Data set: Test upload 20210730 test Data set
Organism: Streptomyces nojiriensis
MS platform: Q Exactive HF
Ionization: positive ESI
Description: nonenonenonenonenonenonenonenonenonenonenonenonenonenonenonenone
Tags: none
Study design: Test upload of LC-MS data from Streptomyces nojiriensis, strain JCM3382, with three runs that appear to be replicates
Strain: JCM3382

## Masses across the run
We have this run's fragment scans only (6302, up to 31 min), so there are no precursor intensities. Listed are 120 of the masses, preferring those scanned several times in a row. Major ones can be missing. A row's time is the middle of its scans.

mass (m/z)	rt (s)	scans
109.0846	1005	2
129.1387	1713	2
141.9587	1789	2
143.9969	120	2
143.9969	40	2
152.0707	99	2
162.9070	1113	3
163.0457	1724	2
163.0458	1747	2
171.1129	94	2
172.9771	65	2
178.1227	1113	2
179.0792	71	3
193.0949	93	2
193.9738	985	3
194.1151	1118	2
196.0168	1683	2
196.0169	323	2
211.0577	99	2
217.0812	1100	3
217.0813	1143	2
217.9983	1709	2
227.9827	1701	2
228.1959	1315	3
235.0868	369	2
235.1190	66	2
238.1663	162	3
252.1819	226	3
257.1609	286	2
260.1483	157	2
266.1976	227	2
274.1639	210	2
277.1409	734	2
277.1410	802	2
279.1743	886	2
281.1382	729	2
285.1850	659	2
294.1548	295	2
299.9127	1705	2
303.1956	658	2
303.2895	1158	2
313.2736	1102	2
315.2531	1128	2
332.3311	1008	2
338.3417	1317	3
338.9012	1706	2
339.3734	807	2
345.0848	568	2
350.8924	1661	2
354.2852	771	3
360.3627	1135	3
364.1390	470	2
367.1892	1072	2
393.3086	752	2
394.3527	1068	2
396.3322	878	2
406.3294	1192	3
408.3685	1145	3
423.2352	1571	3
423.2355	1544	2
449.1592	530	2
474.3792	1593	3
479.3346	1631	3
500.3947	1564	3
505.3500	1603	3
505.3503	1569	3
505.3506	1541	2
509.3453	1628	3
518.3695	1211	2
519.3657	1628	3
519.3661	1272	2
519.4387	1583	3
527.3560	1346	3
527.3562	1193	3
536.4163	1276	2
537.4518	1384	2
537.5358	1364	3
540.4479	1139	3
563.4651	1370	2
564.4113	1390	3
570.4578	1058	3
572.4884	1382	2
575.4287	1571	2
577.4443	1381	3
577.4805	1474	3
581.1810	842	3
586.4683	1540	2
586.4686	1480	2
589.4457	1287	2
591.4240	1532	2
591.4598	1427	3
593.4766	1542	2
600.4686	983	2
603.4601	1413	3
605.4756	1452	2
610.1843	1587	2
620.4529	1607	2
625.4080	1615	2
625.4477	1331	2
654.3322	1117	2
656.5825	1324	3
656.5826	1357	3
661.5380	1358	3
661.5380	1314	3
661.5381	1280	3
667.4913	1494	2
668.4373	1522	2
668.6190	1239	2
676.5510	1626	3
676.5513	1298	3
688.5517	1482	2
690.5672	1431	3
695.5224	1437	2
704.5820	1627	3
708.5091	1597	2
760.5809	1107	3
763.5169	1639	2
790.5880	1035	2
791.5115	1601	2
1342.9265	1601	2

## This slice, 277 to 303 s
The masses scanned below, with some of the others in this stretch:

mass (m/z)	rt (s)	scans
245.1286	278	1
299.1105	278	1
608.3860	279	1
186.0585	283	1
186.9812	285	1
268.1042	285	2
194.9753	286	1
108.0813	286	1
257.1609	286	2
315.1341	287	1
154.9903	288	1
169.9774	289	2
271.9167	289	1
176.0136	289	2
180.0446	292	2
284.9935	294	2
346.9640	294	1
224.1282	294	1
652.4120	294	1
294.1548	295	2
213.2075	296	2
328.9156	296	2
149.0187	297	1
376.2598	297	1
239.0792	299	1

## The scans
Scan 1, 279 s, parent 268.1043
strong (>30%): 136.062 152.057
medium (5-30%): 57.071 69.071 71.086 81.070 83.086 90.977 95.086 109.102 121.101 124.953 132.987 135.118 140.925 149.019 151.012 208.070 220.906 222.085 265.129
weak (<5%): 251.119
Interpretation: Tentative composition C10H14N5O4+. Estimated probability 0.63.
Peak formulas, by exact mass:
- m/z 57.071 C4H9+
- m/z 69.071 C5H9+
- m/z 71.086 C5H11+
- m/z 81.070 C6H9+
- m/z 83.086 C6H11+
- m/z 95.086 C7H11+
- m/z 136.062 C5H6N5+
- m/z 152.057 C5H6N5O+

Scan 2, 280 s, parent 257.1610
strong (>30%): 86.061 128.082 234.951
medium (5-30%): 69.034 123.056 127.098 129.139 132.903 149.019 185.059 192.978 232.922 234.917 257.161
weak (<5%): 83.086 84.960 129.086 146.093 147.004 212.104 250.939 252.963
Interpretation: Small ions: 129.139 C7H17N2+, 128.082 C5H10N3O+, 127.098 C5H11N4+, 123.056 C6H7N2O+, 86.061 C4H8NO+. No confident formula. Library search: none.

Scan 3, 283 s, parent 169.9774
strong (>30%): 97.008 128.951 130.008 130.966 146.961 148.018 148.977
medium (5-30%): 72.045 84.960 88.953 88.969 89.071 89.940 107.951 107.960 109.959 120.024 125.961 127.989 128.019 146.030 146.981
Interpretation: Probably not a sample metabolite as such: iron adduct ion, FeC4H6N2O2+. Estimated probability 0.97.

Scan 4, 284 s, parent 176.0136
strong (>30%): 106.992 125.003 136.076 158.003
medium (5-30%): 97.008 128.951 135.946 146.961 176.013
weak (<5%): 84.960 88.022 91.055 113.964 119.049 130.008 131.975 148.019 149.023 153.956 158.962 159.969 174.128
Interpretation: Precursor loses H2O to 158.003. No confident formula. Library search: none.

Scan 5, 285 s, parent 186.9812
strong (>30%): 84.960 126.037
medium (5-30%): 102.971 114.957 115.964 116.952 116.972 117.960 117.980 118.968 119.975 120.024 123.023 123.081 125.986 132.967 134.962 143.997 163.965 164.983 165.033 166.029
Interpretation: Reads as inorganic or metal-containing ion. Estimated probability 0.80.

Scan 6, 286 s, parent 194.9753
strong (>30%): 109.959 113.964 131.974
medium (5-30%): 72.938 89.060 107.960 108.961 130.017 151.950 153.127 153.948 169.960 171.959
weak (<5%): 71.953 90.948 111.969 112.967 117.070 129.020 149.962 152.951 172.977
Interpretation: Reads as inorganic or metal-containing ion. Estimated probability 0.80.

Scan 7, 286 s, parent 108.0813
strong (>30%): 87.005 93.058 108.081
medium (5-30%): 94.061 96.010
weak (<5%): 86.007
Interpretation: Likely N-Methylaniline, CNc1ccccc1 or a close isomer (C7H9N, [M+H]+). Estimated probability 0.83. Class: Organonitrogen compounds.
Peak formulas, by exact mass:
- m/z 93.058 C6H7N+•
- m/z 108.081 precursor
Possible structures for C7H9N [M+H]+ (probability):
- N-Methylaniline, CNc1ccccc1, p=0.46
- none of these, p=0.54

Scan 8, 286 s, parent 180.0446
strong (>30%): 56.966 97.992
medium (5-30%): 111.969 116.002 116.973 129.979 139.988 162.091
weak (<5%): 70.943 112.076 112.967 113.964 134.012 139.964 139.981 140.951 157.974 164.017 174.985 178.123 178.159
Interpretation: Probably not a sample metabolite as such: calcium adduct ion, CaC6H10N3O+. Estimated probability 0.52.

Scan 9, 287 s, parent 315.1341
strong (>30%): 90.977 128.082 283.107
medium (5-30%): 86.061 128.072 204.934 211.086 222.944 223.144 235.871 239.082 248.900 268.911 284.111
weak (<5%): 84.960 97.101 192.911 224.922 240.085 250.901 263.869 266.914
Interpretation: Ion C17H19N2O4+, likely [M+H]+ of C17H18N2O4; structure open. Estimated probability 0.81.
Peak formulas, by exact mass:
- m/z 86.061 C4H8NO+
- m/z 211.086 C13H11N2O+
- m/z 239.082 C14H11N2O2+
- m/z 283.107 C16H15N2O3+

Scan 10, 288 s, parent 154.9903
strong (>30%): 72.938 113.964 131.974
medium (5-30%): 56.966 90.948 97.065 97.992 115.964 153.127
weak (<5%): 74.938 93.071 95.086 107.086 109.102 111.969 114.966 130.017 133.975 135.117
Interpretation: Reads as inorganic or metal-containing ion. Estimated probability 0.80.

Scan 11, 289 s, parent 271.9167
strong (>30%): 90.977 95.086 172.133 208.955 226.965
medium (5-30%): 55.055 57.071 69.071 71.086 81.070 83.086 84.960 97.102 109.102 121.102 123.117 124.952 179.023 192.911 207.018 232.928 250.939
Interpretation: No confident formula. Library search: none.

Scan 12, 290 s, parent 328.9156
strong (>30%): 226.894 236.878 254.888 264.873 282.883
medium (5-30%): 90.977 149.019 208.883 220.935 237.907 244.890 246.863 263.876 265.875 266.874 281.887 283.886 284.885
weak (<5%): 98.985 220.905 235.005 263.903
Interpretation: Reads as inorganic or metal-containing ion. Estimated probability 0.80.

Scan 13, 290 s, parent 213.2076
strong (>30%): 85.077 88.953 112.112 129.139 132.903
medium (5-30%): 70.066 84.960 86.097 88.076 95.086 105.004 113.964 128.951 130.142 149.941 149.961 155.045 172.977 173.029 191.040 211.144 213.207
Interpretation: Tentative composition C11H25N4+. This spectrum alone may not be enough to confirm it. Estimated probability 0.80.
Peak formulas, by exact mass:
- m/z 70.066 C4H8N+
- m/z 85.077 C4H9N2+
- m/z 86.097 C5H12N+
- m/z 95.086 C7H11+
- m/z 112.112 C7H14N+
- m/z 129.139 C7H17N2+
- m/z 213.207 precursor

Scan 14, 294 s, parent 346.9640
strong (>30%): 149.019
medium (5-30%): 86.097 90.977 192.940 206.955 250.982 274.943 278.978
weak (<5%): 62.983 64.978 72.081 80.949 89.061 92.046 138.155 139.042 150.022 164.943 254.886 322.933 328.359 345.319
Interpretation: Reads as inorganic or metal-containing ion. Estimated probability 0.80.

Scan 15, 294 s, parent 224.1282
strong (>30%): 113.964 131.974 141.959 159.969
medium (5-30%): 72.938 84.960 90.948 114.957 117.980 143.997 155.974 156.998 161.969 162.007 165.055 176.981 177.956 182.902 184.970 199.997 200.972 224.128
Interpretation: Tentative composition C12H18NO3+. This spectrum alone may not be enough to confirm it. Some main peaks are unassigned, so the spectrum may be mixed.

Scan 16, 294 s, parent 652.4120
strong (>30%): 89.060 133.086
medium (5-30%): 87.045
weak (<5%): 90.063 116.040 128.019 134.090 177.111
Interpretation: Likely HO-PEG14-OH, OCCOCCOCCOCCOCCOCCOCCOCCOCCOCCOCCOCCOCCOCCO (C28H58O15, [M+NH4]+). Estimated probability 0.85. Class: Organooxygen compounds.
Peak formulas, by exact mass:
- m/z 87.045 C4H7O2+
- m/z 89.060 C4H9O2+ (*CCOCCO)
- m/z 133.086 C6H13O3+ (*CCOCCOCCO)
Possible structures for C28H58O15 [M+NH4]+ (probability):
- HO-PEG14-OH, OCCOCCOCCOCCOCCOCCOCCOCCOCCOCCOCCOCCOCCOCCO, p=0.85
- none of these, p=0.15

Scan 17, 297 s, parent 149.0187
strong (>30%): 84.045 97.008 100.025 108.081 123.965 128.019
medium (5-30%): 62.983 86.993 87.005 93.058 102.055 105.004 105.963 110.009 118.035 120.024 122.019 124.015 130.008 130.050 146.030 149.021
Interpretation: No confident formula. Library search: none.

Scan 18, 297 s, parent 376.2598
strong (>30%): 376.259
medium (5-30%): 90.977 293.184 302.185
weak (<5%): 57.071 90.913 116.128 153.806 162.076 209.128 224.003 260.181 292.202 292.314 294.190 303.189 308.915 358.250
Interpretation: Tentative composition C21H34N3O3+. This spectrum alone may not be enough to confirm it.

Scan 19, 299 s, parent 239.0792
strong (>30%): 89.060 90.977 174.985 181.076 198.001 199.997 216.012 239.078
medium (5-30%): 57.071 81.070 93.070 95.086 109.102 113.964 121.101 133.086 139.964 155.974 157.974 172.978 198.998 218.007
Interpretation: Small ions: 133.086 C6H13O3+, 93.070 C7H9+, 89.060 C4H9O2+, 81.070 C6H9+. Often a marker: 89.060 (polyethylene glycol unit); isomers are possible. No confident formula. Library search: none.

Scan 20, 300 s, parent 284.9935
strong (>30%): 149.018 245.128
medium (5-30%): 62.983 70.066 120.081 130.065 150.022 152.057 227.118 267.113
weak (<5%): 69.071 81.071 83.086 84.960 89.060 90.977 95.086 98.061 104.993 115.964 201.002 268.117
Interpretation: No confident formula. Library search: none.

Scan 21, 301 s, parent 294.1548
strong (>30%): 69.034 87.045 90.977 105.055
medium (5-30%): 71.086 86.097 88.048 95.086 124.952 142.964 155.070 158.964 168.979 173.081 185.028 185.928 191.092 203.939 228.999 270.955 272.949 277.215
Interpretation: Tentatively 3R-[3R-(3R-Hydroxybutyryloxy)-butyryloxy)buteric acid, CC(O)CC(=O)OC(C)CC(=O)OC(C)CC(=O)O or a related isomer (C12H20O7, [M+NH4]+). Estimated probability 0.51.
Peak formulas, by exact mass:
- m/z 69.034 C4H5O+
- m/z 71.086 C5H11+
- m/z 87.045 C4H7O2+
- m/z 95.086 C7H11+
- m/z 105.055 C4H9O3+
- m/z 155.070 C8H11O3+
- m/z 173.081 C8H13O4+
- m/z 191.092 C8H15O5+
Possible structures for C12H20O7 [M+NH4]+ (probability):
- 3R-[3R-(3R-Hydroxybutyryloxy)-butyryloxy)buteric acid, CC(O)CC(=O)OC(C)CC(=O)OC(C)CC(=O)O, p=0.29
- none of these, p=0.71

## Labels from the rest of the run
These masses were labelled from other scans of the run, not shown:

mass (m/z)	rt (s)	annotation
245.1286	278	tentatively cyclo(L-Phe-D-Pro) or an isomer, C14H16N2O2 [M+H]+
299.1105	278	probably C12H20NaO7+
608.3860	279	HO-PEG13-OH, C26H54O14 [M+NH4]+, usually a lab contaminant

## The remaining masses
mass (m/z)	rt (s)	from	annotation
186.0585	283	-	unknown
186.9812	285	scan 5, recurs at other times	probably an inorganic or metal-containing ion (perhaps background, or a peak's tail)
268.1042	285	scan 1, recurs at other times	tentatively C10H14N5O4+ (perhaps background, or a peak's tail)
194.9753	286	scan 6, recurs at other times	probably an inorganic or metal-containing ion (perhaps background, or a peak's tail)
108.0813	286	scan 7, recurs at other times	likely N-Methylaniline or an isomer, C7H9N [M+H]+ (perhaps background, or a peak's tail)
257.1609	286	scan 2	unknown
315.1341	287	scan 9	probably C17H18N2O4 [M+H]+
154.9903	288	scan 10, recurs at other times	probably an inorganic or metal-containing ion (perhaps background, or a peak's tail)
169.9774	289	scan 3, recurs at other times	probably an iron adduct ion (perhaps background, or a peak's tail)
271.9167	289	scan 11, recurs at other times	unknown (perhaps background, or a peak's tail)
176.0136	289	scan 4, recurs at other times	unknown (perhaps background, or a peak's tail)
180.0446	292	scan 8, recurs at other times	probably a calcium adduct ion (perhaps background, or a peak's tail)
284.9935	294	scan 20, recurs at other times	unknown (perhaps background, or a peak's tail)
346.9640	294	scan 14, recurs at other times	probably an inorganic or metal-containing ion (perhaps background, or a peak's tail)
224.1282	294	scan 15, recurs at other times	tentatively C12H18NO3+ (the spectrum may be mixed) (perhaps background, or a peak's tail)
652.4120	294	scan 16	likely HO-PEG14-OH, C28H58O15 [M+NH4]+, usually a lab contaminant
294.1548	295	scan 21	tentatively 3R-[3R-(3R-Hydroxybutyryloxy)-butyryloxy)buteric acid or an isomer, C12H20O7 [M+NH4]+
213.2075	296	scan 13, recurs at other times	tentatively C11H25N4+ (perhaps background, or a peak's tail)
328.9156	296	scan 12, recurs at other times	probably an inorganic or metal-containing ion (perhaps background, or a peak's tail)
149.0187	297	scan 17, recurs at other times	unknown (perhaps background, or a peak's tail)
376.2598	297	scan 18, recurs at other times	tentatively C21H34N3O3+ (perhaps background, or a peak's tail)
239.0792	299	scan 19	unknown